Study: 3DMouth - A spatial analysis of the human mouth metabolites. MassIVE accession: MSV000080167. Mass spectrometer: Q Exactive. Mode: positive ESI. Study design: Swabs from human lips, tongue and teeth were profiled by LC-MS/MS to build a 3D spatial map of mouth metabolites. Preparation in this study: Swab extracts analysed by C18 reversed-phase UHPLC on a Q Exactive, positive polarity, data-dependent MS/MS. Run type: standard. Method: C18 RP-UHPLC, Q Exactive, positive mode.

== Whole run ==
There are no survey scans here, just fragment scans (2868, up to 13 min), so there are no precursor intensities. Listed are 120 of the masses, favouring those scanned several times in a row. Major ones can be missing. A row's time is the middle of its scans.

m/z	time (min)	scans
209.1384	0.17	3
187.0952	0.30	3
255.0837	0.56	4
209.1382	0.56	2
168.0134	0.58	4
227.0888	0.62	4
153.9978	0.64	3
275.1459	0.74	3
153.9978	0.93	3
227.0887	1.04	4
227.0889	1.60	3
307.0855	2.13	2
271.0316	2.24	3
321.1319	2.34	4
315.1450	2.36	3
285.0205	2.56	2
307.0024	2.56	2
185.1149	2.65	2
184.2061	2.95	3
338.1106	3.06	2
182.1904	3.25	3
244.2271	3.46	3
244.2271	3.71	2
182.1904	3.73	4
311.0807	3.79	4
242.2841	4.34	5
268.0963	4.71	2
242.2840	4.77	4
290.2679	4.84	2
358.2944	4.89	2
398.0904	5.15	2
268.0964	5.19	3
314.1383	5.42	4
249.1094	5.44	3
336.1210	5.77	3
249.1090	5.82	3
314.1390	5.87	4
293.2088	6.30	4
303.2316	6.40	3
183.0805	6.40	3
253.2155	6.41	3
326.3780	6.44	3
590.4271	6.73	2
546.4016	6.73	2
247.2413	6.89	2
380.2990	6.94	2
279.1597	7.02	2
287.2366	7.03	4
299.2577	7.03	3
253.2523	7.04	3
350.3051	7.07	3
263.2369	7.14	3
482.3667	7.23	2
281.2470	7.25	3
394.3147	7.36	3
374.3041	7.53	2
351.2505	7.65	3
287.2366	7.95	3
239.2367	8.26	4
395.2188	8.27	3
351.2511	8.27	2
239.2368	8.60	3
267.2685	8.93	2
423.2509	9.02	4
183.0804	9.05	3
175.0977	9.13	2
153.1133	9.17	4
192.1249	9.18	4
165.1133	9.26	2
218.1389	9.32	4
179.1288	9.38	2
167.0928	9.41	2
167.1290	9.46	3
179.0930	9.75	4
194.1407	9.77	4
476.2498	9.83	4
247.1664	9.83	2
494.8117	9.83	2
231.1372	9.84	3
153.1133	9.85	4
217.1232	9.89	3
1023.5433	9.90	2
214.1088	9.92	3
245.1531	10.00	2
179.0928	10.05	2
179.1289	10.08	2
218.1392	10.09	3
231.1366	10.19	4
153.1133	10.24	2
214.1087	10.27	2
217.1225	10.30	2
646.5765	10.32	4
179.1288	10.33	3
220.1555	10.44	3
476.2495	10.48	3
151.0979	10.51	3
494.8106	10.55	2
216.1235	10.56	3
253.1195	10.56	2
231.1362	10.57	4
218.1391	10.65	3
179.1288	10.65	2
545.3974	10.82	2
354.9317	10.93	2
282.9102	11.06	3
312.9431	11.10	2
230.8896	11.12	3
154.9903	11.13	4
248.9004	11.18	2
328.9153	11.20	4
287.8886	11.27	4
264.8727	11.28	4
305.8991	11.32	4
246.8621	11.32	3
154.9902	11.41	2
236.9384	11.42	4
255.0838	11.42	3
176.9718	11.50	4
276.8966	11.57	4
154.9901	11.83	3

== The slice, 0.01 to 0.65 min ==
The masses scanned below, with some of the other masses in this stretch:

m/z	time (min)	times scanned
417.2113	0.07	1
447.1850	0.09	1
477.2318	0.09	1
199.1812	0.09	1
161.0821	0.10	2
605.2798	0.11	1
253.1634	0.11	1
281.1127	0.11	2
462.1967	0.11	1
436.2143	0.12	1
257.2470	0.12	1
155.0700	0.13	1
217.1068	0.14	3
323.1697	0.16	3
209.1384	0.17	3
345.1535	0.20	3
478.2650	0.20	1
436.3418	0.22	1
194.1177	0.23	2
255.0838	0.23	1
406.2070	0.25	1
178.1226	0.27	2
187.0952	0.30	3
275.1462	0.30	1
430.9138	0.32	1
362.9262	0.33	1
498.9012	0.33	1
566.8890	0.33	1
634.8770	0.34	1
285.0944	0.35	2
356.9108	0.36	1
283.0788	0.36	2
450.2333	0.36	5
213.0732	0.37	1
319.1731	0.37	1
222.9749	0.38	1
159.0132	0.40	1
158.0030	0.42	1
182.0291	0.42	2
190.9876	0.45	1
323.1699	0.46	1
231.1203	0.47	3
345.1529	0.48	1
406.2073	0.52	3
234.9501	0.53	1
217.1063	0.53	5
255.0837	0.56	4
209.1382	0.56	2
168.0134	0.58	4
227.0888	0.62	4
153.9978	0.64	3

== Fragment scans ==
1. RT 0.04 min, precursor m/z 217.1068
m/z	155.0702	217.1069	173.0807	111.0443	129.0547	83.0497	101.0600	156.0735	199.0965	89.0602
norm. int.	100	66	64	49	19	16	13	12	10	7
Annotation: The ion is C10H17O5+. Possibly formed in the source. (p = 0.99).
Assigned peaks:
  m/z 217.1069 C10H17O5+ (precursor)
  m/z 199.0965 C10H15O4+ (H2O lost)
  m/z 173.0807 C8H13O4+ (C2H4O lost)
  m/z 155.0702 C8H11O3+ (C2H6O2 lost)
  m/z 129.0547 C6H9O3+ (C4H8O2 lost)
  m/z 111.0443 C6H7O2+
  m/z 101.0600 C5H9O2+
  m/z 89.0602 C4H9O2+
  m/z 83.0497 C5H7O+

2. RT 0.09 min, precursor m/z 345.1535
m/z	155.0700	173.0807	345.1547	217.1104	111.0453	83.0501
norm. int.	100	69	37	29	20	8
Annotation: The ion is C16H25O8+. (p = 0.99).
Assigned peaks:
  m/z 345.1547 C16H25O8+ (precursor)
  m/z 173.0807 C8H13O4+
  m/z 155.0700 C8H11O3+
  m/z 111.0453 C6H7O2+
  m/z 83.0501 C5H7O+

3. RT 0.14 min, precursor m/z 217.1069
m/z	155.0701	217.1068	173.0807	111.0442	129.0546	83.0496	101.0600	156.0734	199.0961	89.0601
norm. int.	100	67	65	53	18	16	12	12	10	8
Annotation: The ion is C10H17O5+. (p = 0.99).
Assigned peaks:
  m/z 217.1068 C10H17O5+ (precursor)
  m/z 199.0961 C10H15O4+ (H2O lost)
  m/z 173.0807 C8H13O4+ (C2H4O lost)
  m/z 155.0701 C8H11O3+ (C2H6O2 lost)
  m/z 129.0546 C6H9O3+ (C4H8O2 lost)
  m/z 111.0442 C6H7O2+
  m/z 101.0600 C5H9O2+
  m/z 89.0601 C4H9O2+
  m/z 83.0496 C5H7O+

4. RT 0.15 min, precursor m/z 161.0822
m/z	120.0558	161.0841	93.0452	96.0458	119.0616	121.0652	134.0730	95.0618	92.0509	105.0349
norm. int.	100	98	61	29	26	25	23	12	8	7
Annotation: The ion is C8H9N4+. (p = 0.97).
Assigned peaks:
  m/z 161.0841 C8H9N4+ (precursor)
  m/z 134.0730 C7H8N3+ (HCN lost)
  m/z 120.0558 C6H6N3+ (C2H3N lost)
  m/z 119.0616 C7H7N2+ (CH2N2 lost)
  m/z 95.0618 C5H7N2+ (C3H2N2 lost)
  m/z 93.0452 C5H5N2+ (C3H4N2 lost)
  m/z 92.0509 C6H6N+ (C2H3N3 lost)

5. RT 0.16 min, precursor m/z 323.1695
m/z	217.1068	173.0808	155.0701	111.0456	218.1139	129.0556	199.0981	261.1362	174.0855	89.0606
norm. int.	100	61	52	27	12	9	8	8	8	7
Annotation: The ion is C14H27O8+. (p = 0.98). Likely class: Fatty Acyls.
Assigned peaks:
  m/z 261.1362 C12H21O6+ (C2H6O2 lost)
  m/z 217.1068 C10H17O5+
  m/z 173.0808 C8H13O4+
  m/z 155.0701 C8H11O3+
  m/z 129.0556 C6H9O3+
  m/z 111.0456 C6H7O2+
  m/z 89.0606 C4H9O2+

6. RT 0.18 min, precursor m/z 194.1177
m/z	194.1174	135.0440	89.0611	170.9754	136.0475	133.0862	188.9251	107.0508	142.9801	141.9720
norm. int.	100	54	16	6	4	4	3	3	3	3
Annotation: The ion is C11H16NO2+. (p = 0.99).
Assigned peaks:
  m/z 194.1174 C11H16NO2+ (precursor)
  m/z 135.0440 C8H7O2+ (C3H9N lost)
  m/z 107.0508 C7H7O+ (C4H9NO lost)

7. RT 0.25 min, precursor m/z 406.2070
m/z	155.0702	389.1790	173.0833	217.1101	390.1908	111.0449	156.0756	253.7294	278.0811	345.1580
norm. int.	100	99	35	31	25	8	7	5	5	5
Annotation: The ion is C18H32NO9+. (p = 0.99). Likely class: Carboxylic acids and derivatives.
Assigned peaks:
  m/z 389.1790 C18H29O9+ (NH3 lost)
  m/z 345.1580 C16H25O8+ (C2H7NO lost)
  m/z 155.0702 C8H11O3+
  m/z 111.0449 C6H7O2+

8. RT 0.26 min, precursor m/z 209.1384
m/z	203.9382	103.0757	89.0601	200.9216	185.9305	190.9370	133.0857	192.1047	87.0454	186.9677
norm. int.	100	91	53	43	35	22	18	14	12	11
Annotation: The ion is C9H21O5+. Some main peaks are unassigned, so the spectrum may be mixed.

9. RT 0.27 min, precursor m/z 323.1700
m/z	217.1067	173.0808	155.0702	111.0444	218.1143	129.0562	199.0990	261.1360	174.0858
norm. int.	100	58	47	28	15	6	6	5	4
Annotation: The ion is C14H27O8+. (p = 0.98). Likely class: Fatty Acyls.
Assigned peaks:
  m/z 261.1360 C12H21O6+ (C2H6O2 lost)
  m/z 217.1067 C10H17O5+
  m/z 173.0808 C8H13O4+
  m/z 155.0702 C8H11O3+
  m/z 129.0562 C6H9O3+
  m/z 111.0444 C6H7O2+

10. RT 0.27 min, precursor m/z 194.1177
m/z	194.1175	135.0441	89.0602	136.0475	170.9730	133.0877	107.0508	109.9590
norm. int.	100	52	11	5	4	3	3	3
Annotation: The ion is C11H16NO2+. (p = 0.99).
Assigned peaks:
  m/z 194.1175 C11H16NO2+ (precursor)
  m/z 135.0441 C8H7O2+ (C3H9N lost)
  m/z 107.0508 C7H7O+ (C4H9NO lost)

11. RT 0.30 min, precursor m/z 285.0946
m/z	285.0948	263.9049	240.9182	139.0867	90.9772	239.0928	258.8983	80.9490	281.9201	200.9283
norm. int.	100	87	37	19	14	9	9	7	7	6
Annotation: Best ion formula, uncertain: C11H18NaO7+. Another ion of the same compound would help confirm this. Some main peaks are unassigned, so the spectrum may be mixed.

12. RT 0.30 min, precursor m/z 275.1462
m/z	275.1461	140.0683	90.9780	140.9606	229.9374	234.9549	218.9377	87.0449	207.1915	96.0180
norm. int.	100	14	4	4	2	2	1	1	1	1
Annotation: Likely inorganic or metal-containing ion. A better scan would help confirm this. (p = 0.78)

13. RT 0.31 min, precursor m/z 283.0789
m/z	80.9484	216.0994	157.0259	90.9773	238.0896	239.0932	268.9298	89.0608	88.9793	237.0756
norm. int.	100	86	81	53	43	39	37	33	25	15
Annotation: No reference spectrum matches. Formula: undetermined. Mass differences fit CH2O2 to 237.0756. Low-mass fragments fit 89.0608 C4H9O2+.

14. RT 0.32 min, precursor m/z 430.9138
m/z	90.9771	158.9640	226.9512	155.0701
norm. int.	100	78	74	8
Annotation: Likely salt cluster ion. (p = 0.80)

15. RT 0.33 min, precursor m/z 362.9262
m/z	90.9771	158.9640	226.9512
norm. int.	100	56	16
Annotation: Likely salt cluster ion. (p = 0.94)

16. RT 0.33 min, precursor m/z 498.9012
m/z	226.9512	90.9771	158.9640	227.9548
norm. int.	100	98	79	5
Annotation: Likely salt cluster ion. (p = 0.96)

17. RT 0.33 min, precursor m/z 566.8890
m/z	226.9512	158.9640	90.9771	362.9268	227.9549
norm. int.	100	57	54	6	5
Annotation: Likely salt cluster ion. (p = 0.80)

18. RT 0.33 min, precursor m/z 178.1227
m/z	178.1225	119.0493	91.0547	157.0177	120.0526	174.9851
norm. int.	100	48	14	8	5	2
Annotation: The ion is C11H16NO+. (p = 1.00).
Assigned peaks:
  m/z 178.1225 C11H16NO+ (precursor)
  m/z 119.0493 C8H7O+ (C3H9N lost)
  m/z 91.0547 C7H7+ (C4H9NO lost)

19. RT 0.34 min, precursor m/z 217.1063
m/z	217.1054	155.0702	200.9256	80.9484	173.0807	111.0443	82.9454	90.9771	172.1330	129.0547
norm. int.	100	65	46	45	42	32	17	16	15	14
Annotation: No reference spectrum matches. Formula: undetermined.

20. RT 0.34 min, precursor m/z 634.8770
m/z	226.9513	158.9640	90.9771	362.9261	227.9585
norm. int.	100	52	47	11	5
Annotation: Likely salt cluster ion. (p = 0.80)

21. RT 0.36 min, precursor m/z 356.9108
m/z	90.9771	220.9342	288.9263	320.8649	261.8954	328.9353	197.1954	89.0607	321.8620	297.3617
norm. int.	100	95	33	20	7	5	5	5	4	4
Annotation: Likely inorganic or metal-containing ion. A better scan would help confirm this. (p = 0.75)

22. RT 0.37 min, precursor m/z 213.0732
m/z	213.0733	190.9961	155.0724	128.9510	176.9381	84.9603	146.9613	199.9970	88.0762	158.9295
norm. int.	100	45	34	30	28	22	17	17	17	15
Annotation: Best ion formula, uncertain: C8H14NaO5+. Another ion of the same compound would help confirm this. Some main peaks are unassigned, so the spectrum may be mixed.

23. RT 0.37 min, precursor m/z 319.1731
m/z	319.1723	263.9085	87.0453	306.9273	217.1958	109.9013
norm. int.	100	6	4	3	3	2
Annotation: Best ion formula, uncertain: C13H28NaO7+. Another ion of the same compound would help confirm this.

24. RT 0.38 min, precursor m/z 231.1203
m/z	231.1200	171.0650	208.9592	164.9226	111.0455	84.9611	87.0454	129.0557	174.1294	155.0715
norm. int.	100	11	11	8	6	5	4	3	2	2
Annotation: Best ion formula, uncertain: C9H20NaO5+. A better scan would help confirm this.

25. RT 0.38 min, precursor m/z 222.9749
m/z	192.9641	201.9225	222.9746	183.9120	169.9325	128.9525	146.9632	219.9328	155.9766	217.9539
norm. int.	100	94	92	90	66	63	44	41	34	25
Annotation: Likely inorganic or metal-containing ion. (p = 0.80)

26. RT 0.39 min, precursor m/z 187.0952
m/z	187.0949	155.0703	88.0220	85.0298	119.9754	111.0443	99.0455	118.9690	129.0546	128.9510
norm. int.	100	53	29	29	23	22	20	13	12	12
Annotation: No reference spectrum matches. Formula: undetermined. Mass differences fit CH4O to 155.0703.

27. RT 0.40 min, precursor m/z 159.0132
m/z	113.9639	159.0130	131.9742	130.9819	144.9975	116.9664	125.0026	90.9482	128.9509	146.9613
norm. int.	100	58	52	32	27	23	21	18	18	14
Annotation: Likely inorganic or metal-containing ion. (p = 0.80)

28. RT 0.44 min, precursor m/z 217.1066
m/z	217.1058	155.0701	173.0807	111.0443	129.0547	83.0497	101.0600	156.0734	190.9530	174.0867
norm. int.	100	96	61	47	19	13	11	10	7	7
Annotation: The ion is C10H17O5+. (p = 0.99).
Assigned peaks:
  m/z 217.1058 C10H17O5+ (precursor)
  m/z 173.0807 C8H13O4+ (C2H4O lost)
  m/z 155.0701 C8H11O3+ (C2H6O2 lost)
  m/z 129.0547 C6H9O3+ (C4H8O2 lost)
  m/z 111.0443 C6H7O2+
  m/z 101.0600 C5H9O2+
  m/z 83.0497 C5H7O+

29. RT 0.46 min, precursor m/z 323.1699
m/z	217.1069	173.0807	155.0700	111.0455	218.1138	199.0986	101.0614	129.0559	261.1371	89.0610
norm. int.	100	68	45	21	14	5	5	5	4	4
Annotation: The ion is C14H27O8+. (p = 0.98). Likely class: Fatty Acyls.
Assigned peaks:
  m/z 217.1069 C10H17O5+
  m/z 173.0807 C8H13O4+
  m/z 155.0700 C8H11O3+
  m/z 129.0559 C6H9O3+
  m/z 111.0455 C6H7O2+
  m/z 101.0614 C5H9O2+
  m/z 89.0610 C4H9O2+

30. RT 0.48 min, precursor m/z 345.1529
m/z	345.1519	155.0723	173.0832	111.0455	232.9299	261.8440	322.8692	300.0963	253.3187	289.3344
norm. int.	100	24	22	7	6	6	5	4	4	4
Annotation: The ion is C14H26NaO8+. (p = 0.96). Likely class: Fatty Acyls. Another ion of the same compound would help confirm this.
Assigned peaks:
  m/z 345.1519 C14H26NaO8+ (precursor)
  m/z 173.0832 C8H13O4+
  m/z 155.0723 C8H11O3+
  m/z 111.0455 C6H7O2+

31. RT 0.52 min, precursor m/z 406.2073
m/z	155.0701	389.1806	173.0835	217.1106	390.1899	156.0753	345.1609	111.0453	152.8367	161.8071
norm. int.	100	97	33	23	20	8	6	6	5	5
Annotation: The ion is C18H32NO9+. (p = 0.99). Likely class: Carboxylic acids and derivatives.
Assigned peaks:
  m/z 389.1806 C18H29O9+ (NH3 lost)
  m/z 155.0701 C8H11O3+
  m/z 111.0453 C6H7O2+

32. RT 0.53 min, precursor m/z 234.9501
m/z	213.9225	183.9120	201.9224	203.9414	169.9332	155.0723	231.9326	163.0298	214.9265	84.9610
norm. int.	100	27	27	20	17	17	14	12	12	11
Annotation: Likely inorganic or metal-containing ion. (p = 0.80)

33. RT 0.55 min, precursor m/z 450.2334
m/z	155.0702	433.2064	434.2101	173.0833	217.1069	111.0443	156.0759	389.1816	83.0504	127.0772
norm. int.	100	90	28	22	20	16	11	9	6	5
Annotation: The ion is C20H36NO10+. (p = 0.99). Likely class: Carboxylic acids and derivatives.
Assigned peaks:
  m/z 433.2064 C20H33O10+ (NH3 lost)
  m/z 389.1816 C18H29O9+ (C2H7NO lost)
  m/z 217.1069 C10H17O5+
  m/z 155.0702 C8H11O3+
  m/z 127.0772 C7H11O2+
  m/z 111.0443 C6H7O2+
  m/z 83.0504 C5H7O+

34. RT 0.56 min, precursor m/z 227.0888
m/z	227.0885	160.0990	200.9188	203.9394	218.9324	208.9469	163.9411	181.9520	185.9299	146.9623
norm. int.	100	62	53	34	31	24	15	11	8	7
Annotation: Likely inorganic or metal-containing ion. (p = 0.80)

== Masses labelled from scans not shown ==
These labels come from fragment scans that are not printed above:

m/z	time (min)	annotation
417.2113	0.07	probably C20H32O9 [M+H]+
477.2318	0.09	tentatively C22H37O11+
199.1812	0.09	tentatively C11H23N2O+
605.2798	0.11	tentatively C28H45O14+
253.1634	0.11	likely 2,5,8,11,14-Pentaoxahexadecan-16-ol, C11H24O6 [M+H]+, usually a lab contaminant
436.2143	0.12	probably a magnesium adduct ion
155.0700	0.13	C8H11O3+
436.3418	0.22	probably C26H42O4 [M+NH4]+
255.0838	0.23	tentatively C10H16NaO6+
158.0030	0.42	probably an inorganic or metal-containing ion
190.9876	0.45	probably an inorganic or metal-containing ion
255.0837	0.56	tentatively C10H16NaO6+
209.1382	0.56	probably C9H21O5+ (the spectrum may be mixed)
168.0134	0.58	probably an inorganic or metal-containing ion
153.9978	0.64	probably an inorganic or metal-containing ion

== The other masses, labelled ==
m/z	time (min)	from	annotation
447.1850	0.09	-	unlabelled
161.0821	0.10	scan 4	C8H9N4+
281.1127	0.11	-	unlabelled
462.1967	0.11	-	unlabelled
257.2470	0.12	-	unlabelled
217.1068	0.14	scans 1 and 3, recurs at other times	C10H17O5+ (perhaps background, or a peak's tail)
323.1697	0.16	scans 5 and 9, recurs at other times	C14H27O8+ (perhaps background, or a peak's tail)
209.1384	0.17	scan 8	probably C9H21O5+ (the spectrum may be mixed)
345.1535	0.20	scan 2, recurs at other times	C16H25O8+ (perhaps background, or a peak's tail)
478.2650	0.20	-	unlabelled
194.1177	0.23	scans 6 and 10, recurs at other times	C11H16NO2+ (perhaps background, or a peak's tail)
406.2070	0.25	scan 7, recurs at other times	C18H32NO9+ (perhaps background, or a peak's tail)
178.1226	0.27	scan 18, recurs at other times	C11H16NO+ (perhaps background, or a peak's tail)
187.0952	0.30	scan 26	unlabelled
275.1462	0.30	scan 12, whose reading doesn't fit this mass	unlabelled
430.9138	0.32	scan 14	probably a salt cluster ion
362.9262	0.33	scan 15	probably a salt cluster ion
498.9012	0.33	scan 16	probably a salt cluster ion
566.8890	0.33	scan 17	probably a salt cluster ion
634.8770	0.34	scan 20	probably a salt cluster ion
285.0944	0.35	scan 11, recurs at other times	tentatively C11H18NaO7+ (the spectrum may be mixed) (perhaps background, or a peak's tail)
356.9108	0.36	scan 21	probably an inorganic or metal-containing ion
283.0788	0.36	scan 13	unlabelled
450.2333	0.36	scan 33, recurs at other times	C20H36NO10+ (perhaps background, or a peak's tail)
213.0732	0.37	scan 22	tentatively C8H14NaO5+ (the spectrum may be mixed)
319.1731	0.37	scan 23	tentatively C13H28NaO7+
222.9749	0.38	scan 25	probably an inorganic or metal-containing ion
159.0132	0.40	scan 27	probably an inorganic or metal-containing ion
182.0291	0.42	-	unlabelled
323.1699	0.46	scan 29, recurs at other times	C14H27O8+ (perhaps background, or a peak's tail)
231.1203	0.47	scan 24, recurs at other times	tentatively C9H20NaO5+ (perhaps background, or a peak's tail)
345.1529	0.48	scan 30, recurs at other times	probably C14H26NaO8+ (perhaps background, or a peak's tail)
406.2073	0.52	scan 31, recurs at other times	C18H32NO9+ (perhaps background, or a peak's tail)
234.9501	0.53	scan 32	probably an inorganic or metal-containing ion
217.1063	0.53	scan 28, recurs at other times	C10H17O5+ (perhaps background, or a peak's tail)
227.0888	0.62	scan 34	probably an inorganic or metal-containing ion